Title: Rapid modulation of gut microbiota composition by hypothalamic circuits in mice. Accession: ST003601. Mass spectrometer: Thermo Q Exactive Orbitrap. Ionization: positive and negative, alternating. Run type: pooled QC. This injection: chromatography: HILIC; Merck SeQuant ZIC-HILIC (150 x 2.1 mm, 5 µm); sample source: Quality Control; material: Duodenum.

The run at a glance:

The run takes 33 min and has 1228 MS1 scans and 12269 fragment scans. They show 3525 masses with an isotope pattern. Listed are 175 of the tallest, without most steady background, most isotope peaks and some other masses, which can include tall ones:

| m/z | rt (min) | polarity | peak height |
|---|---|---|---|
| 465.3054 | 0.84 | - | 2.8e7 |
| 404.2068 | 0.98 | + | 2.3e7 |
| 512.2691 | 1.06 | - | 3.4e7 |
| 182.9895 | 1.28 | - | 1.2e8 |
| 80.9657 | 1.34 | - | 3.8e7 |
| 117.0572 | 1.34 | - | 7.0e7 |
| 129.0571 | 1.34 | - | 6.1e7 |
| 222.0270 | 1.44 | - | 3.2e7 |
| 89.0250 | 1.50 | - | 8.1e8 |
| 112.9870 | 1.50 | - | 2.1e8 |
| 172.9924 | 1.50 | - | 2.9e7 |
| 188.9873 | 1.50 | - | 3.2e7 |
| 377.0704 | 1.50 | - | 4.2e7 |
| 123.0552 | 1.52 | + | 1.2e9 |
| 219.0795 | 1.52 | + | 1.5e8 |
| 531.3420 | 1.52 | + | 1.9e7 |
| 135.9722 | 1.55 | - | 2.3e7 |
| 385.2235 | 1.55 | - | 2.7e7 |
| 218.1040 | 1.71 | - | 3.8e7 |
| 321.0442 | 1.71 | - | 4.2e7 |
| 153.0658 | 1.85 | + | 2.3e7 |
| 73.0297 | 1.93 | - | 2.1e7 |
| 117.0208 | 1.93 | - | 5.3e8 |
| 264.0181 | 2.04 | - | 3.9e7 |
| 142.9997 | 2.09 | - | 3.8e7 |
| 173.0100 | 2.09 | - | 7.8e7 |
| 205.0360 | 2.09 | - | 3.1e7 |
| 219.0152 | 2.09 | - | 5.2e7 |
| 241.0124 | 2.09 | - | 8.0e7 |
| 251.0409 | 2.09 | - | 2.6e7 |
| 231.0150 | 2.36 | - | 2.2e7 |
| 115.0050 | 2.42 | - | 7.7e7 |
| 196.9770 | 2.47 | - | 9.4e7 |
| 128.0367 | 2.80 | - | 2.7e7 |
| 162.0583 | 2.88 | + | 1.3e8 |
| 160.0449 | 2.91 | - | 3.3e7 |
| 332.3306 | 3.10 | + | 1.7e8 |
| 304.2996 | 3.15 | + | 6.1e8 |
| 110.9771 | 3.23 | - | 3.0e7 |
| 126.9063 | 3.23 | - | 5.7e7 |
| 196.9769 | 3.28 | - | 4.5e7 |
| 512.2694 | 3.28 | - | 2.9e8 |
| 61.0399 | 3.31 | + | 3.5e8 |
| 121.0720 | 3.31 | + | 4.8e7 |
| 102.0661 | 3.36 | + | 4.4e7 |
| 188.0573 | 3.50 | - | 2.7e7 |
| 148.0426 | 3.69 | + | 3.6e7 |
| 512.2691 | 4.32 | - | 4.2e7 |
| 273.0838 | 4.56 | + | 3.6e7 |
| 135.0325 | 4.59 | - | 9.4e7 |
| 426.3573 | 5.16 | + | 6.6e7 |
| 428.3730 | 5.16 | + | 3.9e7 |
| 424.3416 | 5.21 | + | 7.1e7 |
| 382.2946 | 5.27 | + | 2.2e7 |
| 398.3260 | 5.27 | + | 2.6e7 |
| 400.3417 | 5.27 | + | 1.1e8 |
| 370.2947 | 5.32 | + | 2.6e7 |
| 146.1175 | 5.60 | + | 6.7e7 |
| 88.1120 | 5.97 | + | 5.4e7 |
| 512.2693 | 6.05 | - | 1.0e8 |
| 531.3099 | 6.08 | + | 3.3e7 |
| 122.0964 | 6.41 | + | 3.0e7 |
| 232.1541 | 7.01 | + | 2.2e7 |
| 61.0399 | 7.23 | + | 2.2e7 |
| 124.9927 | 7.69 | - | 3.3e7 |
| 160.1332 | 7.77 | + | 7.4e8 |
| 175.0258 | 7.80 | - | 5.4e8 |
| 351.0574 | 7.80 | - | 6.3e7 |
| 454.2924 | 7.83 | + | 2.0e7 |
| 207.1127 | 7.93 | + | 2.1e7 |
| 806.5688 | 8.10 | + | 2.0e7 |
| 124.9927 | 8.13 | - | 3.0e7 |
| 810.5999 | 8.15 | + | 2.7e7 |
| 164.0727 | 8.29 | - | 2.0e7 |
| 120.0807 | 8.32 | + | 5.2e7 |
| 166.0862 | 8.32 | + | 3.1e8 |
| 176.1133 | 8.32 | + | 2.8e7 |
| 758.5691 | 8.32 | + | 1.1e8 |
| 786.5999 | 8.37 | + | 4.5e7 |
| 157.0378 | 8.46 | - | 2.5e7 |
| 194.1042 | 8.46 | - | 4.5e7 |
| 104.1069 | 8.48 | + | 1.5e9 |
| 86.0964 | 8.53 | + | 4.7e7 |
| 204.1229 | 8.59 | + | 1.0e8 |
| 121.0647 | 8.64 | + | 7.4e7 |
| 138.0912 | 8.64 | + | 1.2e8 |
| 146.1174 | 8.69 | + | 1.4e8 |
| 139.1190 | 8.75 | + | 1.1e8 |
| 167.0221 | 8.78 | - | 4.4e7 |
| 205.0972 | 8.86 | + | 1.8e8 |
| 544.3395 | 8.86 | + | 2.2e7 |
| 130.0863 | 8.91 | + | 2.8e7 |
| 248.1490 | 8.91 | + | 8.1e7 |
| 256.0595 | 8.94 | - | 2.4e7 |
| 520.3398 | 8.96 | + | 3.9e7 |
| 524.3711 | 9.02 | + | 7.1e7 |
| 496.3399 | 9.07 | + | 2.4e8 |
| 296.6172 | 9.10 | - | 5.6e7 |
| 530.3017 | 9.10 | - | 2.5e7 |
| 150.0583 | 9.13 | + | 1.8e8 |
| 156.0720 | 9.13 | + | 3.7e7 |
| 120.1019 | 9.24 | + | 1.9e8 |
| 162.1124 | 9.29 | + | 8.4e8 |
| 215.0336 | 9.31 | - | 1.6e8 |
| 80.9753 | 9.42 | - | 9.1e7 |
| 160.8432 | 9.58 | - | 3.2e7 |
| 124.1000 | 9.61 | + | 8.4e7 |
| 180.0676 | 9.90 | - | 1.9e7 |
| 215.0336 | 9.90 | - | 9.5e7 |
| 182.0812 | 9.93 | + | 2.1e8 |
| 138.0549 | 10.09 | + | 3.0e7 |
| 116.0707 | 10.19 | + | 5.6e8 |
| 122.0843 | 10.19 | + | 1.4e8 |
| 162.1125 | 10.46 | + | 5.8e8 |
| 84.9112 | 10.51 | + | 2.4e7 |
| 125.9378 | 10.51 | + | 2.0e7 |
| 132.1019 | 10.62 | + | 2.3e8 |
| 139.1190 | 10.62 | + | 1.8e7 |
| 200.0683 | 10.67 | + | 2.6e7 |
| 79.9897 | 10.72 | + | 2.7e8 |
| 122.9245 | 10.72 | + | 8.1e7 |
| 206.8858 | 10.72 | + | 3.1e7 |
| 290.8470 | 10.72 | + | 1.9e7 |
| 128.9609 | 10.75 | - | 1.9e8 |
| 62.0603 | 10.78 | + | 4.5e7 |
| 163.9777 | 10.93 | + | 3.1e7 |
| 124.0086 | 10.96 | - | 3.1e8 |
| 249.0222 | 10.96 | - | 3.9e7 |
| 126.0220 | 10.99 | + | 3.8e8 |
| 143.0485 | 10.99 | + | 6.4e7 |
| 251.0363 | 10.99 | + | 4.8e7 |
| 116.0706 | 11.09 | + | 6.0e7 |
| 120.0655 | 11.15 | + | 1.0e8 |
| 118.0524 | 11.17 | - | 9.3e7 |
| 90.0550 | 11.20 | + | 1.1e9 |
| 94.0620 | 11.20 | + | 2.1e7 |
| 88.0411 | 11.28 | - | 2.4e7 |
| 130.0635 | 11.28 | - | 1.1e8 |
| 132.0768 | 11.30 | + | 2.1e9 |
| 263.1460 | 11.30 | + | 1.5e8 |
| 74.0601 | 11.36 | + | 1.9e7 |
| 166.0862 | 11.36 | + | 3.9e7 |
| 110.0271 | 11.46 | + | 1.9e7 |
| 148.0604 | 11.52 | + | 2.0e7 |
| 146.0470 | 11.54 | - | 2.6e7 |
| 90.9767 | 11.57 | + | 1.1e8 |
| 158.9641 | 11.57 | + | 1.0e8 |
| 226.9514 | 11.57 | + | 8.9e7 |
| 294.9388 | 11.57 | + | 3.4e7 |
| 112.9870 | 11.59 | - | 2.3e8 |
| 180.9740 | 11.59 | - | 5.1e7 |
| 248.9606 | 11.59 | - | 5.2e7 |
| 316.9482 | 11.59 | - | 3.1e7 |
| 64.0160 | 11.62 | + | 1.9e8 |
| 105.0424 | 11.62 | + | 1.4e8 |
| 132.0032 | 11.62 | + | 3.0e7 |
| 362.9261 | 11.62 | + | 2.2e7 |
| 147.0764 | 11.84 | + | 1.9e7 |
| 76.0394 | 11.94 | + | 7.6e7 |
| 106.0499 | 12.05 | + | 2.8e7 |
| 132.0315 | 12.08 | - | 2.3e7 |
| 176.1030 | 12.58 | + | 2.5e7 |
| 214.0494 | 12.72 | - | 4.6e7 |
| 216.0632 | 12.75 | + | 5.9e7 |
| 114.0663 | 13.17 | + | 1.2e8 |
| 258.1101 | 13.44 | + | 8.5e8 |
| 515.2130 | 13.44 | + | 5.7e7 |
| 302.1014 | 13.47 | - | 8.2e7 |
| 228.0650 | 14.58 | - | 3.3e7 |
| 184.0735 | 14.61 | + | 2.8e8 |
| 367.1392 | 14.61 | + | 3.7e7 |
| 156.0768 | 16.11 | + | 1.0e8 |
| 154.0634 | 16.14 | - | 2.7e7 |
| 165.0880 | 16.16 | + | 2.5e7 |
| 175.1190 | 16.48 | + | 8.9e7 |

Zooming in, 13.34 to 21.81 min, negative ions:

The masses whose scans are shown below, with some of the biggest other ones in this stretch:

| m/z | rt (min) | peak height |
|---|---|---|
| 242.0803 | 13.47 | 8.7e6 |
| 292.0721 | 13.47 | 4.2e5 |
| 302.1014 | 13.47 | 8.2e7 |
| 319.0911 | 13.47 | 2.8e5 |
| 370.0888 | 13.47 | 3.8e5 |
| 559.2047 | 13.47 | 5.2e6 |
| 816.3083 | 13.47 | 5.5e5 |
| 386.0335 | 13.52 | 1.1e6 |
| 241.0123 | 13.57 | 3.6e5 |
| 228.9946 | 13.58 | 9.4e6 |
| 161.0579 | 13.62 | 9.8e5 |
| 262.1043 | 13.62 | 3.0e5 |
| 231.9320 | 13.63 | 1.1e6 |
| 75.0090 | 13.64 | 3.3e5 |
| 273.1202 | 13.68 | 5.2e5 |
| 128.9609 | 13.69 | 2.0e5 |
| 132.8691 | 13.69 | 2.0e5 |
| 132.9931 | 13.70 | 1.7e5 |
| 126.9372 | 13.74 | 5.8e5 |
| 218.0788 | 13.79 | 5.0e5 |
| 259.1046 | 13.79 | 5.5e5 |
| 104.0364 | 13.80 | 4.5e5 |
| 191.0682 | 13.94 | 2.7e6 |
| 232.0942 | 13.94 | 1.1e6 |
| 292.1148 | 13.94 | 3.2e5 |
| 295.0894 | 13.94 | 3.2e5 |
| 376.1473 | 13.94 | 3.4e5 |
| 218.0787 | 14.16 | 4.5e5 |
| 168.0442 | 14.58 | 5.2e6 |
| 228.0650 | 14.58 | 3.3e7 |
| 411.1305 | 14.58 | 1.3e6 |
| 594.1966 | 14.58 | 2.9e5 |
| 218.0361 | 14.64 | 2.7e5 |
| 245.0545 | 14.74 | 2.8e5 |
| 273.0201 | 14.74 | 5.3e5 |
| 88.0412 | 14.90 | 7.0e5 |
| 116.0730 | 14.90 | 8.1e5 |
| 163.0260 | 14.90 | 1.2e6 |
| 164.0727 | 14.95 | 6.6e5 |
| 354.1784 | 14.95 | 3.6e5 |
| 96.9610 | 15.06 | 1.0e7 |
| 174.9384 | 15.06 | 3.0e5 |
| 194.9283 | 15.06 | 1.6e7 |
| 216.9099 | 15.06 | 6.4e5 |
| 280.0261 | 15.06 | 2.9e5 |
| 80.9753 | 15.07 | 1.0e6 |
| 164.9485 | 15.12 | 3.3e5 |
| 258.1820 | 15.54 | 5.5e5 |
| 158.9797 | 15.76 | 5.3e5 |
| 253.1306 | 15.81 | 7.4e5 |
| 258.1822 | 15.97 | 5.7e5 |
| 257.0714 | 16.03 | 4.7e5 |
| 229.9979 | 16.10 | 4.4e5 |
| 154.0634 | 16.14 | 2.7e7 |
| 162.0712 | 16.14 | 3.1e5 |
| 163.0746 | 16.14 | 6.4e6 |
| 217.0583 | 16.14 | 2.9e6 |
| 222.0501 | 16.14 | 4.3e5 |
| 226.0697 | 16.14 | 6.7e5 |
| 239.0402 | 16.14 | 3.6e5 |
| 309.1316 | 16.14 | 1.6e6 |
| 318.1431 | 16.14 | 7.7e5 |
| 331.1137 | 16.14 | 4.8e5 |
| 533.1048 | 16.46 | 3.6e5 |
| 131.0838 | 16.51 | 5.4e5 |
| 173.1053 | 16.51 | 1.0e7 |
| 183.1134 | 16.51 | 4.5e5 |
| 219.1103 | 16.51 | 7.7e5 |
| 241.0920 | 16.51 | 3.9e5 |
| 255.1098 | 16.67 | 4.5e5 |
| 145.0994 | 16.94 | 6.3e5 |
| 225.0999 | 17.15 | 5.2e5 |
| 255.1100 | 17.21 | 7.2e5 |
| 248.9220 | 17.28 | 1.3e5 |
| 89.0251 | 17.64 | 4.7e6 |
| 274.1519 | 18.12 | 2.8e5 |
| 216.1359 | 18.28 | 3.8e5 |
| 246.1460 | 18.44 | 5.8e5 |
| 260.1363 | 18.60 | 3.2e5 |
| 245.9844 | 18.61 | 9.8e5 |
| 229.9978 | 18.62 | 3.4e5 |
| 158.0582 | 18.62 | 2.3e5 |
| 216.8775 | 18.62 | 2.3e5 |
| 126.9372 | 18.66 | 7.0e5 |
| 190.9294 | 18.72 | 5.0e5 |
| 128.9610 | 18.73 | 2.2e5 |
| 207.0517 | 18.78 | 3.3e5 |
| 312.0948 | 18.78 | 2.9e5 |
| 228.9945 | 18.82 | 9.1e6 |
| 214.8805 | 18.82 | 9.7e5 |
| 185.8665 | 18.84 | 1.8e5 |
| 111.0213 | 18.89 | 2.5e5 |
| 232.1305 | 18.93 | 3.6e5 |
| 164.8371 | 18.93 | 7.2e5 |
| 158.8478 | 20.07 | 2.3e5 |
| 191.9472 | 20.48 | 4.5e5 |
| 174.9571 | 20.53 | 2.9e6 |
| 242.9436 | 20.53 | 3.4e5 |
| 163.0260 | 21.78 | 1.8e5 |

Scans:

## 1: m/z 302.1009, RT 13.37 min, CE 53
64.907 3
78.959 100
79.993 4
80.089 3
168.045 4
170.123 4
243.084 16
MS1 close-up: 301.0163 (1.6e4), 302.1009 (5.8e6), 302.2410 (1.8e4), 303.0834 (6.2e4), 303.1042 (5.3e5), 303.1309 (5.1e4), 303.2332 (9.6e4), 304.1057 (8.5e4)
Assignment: Ion C9H21NO8P-, likely [M+CH3COO]- of C7H18NO6P; structure open. Likely class: Organic phosphoric acids and derivatives. This ion alone may not settle the call.
Peaks:
- 78.959 O3P-

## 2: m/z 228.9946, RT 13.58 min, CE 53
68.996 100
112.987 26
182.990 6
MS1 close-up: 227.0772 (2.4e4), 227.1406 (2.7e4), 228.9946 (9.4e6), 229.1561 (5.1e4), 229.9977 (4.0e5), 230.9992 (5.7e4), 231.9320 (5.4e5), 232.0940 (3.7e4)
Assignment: Best ion formula, uncertain: C4H3F6O4-.
Peaks:
- 182.990 C3HF6O2- (CH2O2 lost)
- 68.996 CF3-

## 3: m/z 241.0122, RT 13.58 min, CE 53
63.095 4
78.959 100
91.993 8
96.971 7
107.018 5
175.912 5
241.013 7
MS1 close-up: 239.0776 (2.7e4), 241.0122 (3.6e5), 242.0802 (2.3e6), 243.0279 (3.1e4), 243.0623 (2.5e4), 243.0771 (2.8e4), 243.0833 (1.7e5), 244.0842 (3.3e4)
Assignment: Ion C6H10O8P-, likely [M-H]- of C6H11O8P; structure open. A better scan would help confirm this.
Ranked candidates for C6H11O8P [M-H]-:
- 0.05 O=C1CC(O)C(O)C(COP(=O)(O)O)O1
- 0.04 CC1OC(OP(=O)(O)O)C(O)C(=O)C1O
- 0.03 O=C1OC(COP(=O)(O)O)C(O)CC1O (in silico)
- 0.88 something else
Peaks:
- 241.013 precursor
- 78.959 O3P-

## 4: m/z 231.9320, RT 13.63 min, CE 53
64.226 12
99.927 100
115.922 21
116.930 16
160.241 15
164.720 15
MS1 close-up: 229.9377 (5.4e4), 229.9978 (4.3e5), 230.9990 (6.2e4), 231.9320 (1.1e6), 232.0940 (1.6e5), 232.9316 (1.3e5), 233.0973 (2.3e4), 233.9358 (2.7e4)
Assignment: Reads as inorganic or metal-containing ion.

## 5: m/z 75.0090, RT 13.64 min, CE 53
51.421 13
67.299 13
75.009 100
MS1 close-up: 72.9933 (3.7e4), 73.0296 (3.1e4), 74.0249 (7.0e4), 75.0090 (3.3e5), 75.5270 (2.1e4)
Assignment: The ion is C2H3O3-. A better scan would help confirm this.

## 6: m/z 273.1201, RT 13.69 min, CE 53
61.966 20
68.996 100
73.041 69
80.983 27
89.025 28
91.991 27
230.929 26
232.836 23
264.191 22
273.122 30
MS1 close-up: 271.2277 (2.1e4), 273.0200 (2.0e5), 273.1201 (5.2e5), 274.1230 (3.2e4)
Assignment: Low-mass fragments fit 73.041 C2H5N2O-.

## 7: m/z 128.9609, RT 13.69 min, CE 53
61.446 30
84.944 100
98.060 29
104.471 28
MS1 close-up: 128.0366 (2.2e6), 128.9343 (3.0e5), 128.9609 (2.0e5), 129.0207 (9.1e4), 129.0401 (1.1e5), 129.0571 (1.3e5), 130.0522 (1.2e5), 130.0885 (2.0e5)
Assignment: Reads as inorganic or metal-containing ion. A better scan would help confirm this. The spectrum may be mixed.

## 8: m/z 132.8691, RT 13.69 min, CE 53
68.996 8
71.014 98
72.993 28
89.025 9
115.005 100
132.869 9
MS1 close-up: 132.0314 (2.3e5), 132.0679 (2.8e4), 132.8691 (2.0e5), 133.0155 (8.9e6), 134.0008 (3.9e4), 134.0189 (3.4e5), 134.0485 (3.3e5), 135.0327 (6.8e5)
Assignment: Not annotated. The spectrum may be mixed.

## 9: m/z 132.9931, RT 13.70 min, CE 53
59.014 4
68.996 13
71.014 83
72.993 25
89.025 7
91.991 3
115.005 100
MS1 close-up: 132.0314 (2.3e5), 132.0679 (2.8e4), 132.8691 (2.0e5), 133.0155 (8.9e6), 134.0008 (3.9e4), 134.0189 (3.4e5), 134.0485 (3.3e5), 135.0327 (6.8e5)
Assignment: Low-mass fragments fit 71.014 C3H3O2-. The spectrum may be mixed.

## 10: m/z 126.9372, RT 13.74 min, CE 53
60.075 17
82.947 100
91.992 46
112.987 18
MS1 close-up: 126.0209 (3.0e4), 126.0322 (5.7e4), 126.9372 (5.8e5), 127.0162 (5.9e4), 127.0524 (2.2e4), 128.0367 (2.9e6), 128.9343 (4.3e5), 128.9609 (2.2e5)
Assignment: Reads as inorganic or metal-containing ion. A better scan would help confirm this.

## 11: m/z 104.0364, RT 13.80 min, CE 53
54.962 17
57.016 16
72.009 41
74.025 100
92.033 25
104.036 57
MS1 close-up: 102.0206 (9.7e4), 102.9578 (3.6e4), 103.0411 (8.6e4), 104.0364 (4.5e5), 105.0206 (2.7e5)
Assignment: Losses from the precursor: CH2O to 74.025, CH4O to 72.009. Low-mass fragments fit 74.025 C2H4NO2-, 72.009 C2H2NO2-.

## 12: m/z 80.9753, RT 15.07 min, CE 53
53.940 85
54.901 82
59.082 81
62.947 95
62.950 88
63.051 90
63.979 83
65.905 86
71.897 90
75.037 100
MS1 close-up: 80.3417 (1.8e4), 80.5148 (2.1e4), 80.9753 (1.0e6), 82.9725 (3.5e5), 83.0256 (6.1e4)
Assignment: Reads as inorganic or metal-containing ion.

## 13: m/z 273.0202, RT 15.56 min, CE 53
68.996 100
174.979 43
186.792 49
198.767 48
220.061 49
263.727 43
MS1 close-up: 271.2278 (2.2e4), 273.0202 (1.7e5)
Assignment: Reads as inorganic or metal-containing ion.

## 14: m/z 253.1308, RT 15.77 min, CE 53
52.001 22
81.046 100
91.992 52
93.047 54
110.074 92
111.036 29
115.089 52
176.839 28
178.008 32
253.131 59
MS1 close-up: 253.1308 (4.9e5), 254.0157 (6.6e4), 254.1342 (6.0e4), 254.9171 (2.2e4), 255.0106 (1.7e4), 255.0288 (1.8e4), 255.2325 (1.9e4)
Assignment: Ion C11H17N4O3-, likely [M-H]- of C11H18N4O3; structure open. Likely class: Carboxylic acids and derivatives.
Ranked candidates for C11H18N4O3 [M-H]-:
- 0.48 valylhistidine, CC(C)C(N)C(=O)NC(Cc1cnc[nH]1)C(=O)O
- 0.52 something else
Peaks:
- 253.131 precursor
- 115.089 C5H11N2O-
- 93.047 C5H5N2-
- 81.046 C4H5N2-

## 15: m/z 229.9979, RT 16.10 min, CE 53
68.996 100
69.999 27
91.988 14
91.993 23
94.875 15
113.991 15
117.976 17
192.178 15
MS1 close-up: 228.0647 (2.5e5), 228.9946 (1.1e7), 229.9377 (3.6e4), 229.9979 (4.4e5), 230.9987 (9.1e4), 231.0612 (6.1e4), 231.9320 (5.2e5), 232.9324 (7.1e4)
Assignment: Best ion formula, uncertain: C4H3F6O4-. What was isolated is the M+1 isotope of that ion.

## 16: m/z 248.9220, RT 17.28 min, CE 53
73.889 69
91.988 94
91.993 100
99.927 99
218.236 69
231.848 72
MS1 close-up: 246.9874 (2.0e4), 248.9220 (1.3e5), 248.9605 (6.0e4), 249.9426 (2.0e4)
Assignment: Reads as inorganic or metal-containing ion.

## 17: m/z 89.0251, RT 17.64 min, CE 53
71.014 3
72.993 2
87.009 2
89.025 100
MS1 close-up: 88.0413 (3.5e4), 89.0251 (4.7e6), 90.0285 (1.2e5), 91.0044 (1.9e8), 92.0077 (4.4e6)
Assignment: Ion C3H5O3-, likely [M-H]- of C3H6O3; structure open.
Ranked candidates for C3H6O3 [M-H]-:
- 0.24 Lactic acid, CC(O)C(=O)O
- 0.08 1,1-dihydroxypropan-2-one, CC(=O)C(O)O
- 0.06 Dihydroxyacetone, O=C(CO)CO
- 0.05 prop-2-ene-1,1,2-triol, C=C(O)C(O)O
- 0.04 3,3-dihydroxypropanal, O=CCC(O)O
- 0.53 something else
Peaks:
- 89.025 precursor
- 72.993 C2HO3- (CH4 lost)
- 71.014 C3H3O2- (H2O lost)

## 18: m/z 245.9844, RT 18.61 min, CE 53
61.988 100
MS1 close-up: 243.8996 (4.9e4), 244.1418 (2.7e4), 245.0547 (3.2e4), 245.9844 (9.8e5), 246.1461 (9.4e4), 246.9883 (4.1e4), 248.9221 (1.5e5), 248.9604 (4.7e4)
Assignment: Formula candidates: C4H9NO7PS-, score 0.88.

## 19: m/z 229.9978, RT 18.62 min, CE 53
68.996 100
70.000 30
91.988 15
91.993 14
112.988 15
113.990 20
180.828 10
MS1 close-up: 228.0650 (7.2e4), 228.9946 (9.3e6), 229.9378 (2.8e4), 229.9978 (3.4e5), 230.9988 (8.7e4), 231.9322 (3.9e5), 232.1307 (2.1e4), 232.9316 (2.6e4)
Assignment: Best ion formula, uncertain: C4H3F6O4-. What was isolated is the M+1 isotope of that ion.

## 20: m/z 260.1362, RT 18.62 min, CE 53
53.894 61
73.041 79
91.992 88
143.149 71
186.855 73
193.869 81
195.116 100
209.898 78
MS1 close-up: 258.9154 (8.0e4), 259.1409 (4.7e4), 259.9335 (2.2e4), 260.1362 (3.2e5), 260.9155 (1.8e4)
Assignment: Best ion formula, uncertain: C9H18N5O4-. A better scan would help confirm this. Much of the strong signal is not assigned to this ion.

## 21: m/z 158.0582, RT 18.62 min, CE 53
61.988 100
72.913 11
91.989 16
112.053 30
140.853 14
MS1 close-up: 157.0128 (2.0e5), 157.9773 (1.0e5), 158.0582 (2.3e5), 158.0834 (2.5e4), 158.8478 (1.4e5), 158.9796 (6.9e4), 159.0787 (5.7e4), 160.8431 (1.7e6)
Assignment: Best ion formula, uncertain: C3H13NO4P-.

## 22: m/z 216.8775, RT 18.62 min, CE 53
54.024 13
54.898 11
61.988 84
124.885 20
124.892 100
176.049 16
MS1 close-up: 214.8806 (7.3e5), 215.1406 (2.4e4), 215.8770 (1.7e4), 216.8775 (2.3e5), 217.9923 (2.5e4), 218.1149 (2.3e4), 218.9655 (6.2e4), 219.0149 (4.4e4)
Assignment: Reads as inorganic or metal-containing ion.

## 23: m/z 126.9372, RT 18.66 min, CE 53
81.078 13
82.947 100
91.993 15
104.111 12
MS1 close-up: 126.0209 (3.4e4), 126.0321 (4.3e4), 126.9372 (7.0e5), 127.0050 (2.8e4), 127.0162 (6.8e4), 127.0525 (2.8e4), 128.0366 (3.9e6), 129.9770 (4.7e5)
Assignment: Reads as inorganic or metal-containing ion. A better scan would help confirm this.

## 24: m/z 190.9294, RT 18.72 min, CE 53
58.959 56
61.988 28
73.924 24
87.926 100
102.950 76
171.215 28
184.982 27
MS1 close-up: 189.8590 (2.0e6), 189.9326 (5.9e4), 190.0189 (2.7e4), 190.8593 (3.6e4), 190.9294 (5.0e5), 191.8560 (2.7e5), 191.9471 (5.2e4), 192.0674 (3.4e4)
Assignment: Reads as inorganic or metal-containing ion. A better scan would help confirm this.

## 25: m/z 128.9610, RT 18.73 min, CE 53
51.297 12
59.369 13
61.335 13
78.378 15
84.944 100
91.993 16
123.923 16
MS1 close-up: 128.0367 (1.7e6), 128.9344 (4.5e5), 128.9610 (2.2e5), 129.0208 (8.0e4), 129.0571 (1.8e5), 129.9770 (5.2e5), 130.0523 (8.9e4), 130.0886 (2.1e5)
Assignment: Reads as inorganic or metal-containing ion. A better scan would help confirm this. The spectrum may be mixed.

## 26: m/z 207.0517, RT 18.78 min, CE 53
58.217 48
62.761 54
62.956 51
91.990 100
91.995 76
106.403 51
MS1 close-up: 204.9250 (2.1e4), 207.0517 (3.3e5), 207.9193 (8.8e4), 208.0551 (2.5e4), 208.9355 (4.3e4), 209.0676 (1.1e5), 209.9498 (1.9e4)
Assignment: Best ion formula, uncertain: C7H11O7-. A better scan would help confirm this. Much of the strong signal is not assigned to this ion.

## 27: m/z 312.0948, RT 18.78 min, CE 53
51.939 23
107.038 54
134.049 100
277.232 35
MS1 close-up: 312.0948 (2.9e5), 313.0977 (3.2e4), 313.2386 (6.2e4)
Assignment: Best ion formula, uncertain: C11H14N5O6-.
Peaks:
- 134.049 C7H6N2O-•
- 107.038 C6H5NO-•

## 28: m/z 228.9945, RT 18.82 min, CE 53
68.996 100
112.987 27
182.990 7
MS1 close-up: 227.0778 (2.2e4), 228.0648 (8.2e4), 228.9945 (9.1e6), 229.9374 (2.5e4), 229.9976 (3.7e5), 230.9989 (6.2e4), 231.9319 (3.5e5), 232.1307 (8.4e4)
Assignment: Best ion formula, uncertain: C4H3F6O4-.
Peaks:
- 182.990 C3HF6O2- (CH2O2 lost)
- 68.996 CF3-

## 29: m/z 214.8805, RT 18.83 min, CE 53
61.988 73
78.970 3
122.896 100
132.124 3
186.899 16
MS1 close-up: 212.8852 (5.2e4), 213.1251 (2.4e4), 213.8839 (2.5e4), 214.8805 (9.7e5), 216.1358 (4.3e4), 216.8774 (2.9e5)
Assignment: Reads as inorganic or metal-containing ion.

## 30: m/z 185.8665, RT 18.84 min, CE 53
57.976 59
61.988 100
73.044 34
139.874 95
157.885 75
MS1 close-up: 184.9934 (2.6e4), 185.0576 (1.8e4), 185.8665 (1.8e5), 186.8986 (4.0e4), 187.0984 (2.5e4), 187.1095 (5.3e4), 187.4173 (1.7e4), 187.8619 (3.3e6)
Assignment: Reads as inorganic or metal-containing ion. A better scan would help confirm this.

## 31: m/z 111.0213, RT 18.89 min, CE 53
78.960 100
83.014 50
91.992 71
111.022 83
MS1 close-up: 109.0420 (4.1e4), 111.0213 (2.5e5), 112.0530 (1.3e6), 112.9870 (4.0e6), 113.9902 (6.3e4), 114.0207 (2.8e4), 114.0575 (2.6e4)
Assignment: Reads as inorganic or metal-containing ion. A better scan would help confirm this.

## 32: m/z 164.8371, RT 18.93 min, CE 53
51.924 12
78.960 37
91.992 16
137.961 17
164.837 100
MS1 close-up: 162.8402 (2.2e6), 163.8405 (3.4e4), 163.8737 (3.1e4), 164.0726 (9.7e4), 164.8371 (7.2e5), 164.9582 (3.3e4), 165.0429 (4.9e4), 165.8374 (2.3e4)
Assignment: Reads as inorganic or metal-containing ion.

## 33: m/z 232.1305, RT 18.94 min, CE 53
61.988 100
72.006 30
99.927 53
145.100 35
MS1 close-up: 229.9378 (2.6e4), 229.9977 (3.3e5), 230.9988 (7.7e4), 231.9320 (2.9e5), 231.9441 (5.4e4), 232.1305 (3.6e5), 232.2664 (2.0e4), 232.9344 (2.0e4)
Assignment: Best ion formula, uncertain: C9H18N3O4-. A better scan would help confirm this. Much of the strong signal is not assigned to this ion. The spectrum may be mixed.

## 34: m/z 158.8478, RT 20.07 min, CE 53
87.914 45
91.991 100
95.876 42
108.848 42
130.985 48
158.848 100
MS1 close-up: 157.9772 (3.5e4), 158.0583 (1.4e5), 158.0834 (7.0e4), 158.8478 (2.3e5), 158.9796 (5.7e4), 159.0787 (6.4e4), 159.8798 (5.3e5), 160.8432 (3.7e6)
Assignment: Reads as inorganic or metal-containing ion.

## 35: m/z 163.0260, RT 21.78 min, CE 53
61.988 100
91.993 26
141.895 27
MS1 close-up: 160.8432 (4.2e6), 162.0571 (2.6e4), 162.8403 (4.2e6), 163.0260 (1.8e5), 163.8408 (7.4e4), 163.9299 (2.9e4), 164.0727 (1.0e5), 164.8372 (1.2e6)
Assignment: Best ion formula, uncertain: C6H3N4O2-. The spectrum may be mixed.

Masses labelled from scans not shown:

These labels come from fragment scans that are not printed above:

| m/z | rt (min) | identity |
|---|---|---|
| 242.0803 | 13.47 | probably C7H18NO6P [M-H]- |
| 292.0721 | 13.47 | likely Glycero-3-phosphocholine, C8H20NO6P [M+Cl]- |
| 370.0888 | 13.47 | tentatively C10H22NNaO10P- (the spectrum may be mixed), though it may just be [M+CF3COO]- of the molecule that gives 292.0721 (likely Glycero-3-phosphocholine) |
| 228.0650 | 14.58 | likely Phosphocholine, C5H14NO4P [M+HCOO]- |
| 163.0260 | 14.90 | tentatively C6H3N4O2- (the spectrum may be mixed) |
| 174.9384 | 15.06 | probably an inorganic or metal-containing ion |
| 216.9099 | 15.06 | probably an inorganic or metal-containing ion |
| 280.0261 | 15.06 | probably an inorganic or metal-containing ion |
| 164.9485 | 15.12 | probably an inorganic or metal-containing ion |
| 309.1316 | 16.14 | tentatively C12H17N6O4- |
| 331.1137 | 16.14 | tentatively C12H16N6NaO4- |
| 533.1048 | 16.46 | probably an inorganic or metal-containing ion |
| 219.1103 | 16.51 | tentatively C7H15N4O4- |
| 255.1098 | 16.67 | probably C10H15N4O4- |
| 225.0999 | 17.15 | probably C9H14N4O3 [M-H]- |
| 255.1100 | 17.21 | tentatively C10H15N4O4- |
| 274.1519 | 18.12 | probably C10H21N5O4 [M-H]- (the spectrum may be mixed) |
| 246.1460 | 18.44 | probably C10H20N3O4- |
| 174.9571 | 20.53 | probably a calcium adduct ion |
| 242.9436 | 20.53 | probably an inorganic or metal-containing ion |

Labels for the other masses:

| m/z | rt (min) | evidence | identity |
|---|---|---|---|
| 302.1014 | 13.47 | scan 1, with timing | probably [M+HCOO]- of the molecule that gives 292.0721 (likely Glycero-3-phosphocholine) |
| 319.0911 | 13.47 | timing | probably [M+NO3]- of the molecule that gives 292.0721 (likely Glycero-3-phosphocholine) |
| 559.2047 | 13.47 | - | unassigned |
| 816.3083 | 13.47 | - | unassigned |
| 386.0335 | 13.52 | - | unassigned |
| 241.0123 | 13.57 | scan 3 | probably C6H11O8P [M-H]- |
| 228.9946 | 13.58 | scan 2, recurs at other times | tentatively C4H3F6O4- (perhaps background, or a peak's tail) |
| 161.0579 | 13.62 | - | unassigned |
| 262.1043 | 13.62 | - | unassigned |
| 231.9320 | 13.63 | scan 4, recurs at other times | probably an inorganic or metal-containing ion (perhaps background, or a peak's tail) |
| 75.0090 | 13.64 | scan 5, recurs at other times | probably C2H3O3- (perhaps background, or a peak's tail) |
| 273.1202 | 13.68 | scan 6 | unassigned |
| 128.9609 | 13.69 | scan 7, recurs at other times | probably an inorganic or metal-containing ion (perhaps background, or a peak's tail) |
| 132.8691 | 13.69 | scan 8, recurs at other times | unassigned (perhaps background, or a peak's tail) |
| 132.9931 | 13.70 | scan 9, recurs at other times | unassigned (perhaps background, or a peak's tail) |
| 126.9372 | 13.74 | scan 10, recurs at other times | probably an inorganic or metal-containing ion (perhaps background, or a peak's tail) |
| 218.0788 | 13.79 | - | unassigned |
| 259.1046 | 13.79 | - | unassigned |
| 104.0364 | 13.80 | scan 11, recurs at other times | unassigned (perhaps background, or a peak's tail) |
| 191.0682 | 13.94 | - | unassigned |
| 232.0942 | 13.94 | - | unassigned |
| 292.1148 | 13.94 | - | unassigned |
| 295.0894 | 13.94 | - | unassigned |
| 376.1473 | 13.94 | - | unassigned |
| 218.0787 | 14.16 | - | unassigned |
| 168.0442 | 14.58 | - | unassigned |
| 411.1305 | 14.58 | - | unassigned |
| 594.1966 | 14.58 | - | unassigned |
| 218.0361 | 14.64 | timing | probably [M+Cl]- of the molecule that gives 228.0650 (likely Phosphocholine) |
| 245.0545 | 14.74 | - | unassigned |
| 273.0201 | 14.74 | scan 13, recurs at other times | probably an inorganic or metal-containing ion (perhaps background, or a peak's tail) |
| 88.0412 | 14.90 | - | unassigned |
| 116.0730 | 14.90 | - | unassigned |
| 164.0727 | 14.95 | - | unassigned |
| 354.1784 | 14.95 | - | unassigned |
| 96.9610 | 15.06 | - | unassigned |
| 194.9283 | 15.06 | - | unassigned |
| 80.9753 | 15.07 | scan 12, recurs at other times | probably an inorganic or metal-containing ion (perhaps background, or a peak's tail) |
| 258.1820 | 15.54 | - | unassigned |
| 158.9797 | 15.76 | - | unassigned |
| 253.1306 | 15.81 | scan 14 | probably C11H18N4O3 [M-H]- |
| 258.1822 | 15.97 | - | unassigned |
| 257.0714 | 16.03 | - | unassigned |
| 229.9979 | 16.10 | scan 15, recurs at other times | perhaps an isotope peak of C4H3F6O4- (perhaps background, or a peak's tail) |
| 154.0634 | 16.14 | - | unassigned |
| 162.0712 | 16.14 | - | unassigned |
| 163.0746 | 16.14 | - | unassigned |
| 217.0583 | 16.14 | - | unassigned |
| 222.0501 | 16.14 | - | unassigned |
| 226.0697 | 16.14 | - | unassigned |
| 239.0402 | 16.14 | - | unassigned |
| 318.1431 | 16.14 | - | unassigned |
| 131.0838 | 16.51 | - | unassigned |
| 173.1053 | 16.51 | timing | probably [M-H]- of the molecule that gives 219.1103 (tentatively C6H14N4O2) |
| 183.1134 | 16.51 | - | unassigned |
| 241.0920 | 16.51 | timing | probably [M-H+HCOONa]- of the molecule that gives 219.1103 (tentatively C6H14N4O2) |
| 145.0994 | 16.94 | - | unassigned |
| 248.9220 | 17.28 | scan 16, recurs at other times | probably an inorganic or metal-containing ion (perhaps background, or a peak's tail) |
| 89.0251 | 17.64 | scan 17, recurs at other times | probably C3H6O3 [M-H]- (perhaps background, or a peak's tail) |
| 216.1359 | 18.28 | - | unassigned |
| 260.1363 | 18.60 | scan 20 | tentatively C9H18N5O4- (the spectrum may be mixed) |
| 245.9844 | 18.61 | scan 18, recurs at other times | unassigned (perhaps background, or a peak's tail) |
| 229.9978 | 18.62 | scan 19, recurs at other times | perhaps an isotope peak of C4H3F6O4- (perhaps background, or a peak's tail) |
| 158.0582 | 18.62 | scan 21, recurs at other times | tentatively C3H13NO4P- (perhaps background, or a peak's tail) |
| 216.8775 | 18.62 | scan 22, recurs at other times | probably an inorganic or metal-containing ion (perhaps background, or a peak's tail) |
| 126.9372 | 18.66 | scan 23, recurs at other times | probably an inorganic or metal-containing ion (perhaps background, or a peak's tail) |
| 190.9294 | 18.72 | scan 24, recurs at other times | probably an inorganic or metal-containing ion (perhaps background, or a peak's tail) |
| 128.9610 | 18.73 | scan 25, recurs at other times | probably an inorganic or metal-containing ion (perhaps background, or a peak's tail) |
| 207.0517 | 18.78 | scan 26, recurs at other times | tentatively C7H11O7- (the spectrum may be mixed) (perhaps background, or a peak's tail) |
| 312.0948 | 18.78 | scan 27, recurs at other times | tentatively C11H14N5O6- (perhaps background, or a peak's tail) |
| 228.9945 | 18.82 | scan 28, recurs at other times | tentatively C4H3F6O4- (perhaps background, or a peak's tail) |
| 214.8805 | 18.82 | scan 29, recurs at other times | probably an inorganic or metal-containing ion (perhaps background, or a peak's tail) |
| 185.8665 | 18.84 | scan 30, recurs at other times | probably an inorganic or metal-containing ion (perhaps background, or a peak's tail) |
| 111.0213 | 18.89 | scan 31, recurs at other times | probably an inorganic or metal-containing ion (perhaps background, or a peak's tail) |
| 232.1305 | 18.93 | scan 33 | tentatively C9H18N3O4- (the spectrum may be mixed) |
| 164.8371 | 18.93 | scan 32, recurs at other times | probably an inorganic or metal-containing ion (perhaps background, or a peak's tail) |
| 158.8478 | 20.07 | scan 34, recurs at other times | probably an inorganic or metal-containing ion (perhaps background, or a peak's tail) |
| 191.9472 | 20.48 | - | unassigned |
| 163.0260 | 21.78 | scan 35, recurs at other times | tentatively C6H3N4O2- (the spectrum may be mixed) (perhaps background, or a peak's tail) |

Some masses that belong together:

- At 13.47 min, 3 masses probably come from one molecule, likely Glycero-3-phosphocholine (C8H20NO6P): 292.0721 [M+Cl]-, 302.1014 [M+HCOO]- and 319.0911 [M+NO3]-.
- At 14.58 min, 2 masses probably come from one molecule, likely Phosphocholine (C5H14NO4P): 228.0650 [M+HCOO]- and 218.0361 [M+Cl]-.
- At 16.51 min, 3 masses probably come from one molecule, C6H14N4O2: 219.1103 [M+HCOO]-, 173.1053 [M-H]- and 241.0920 [M-H+HCOONa]-.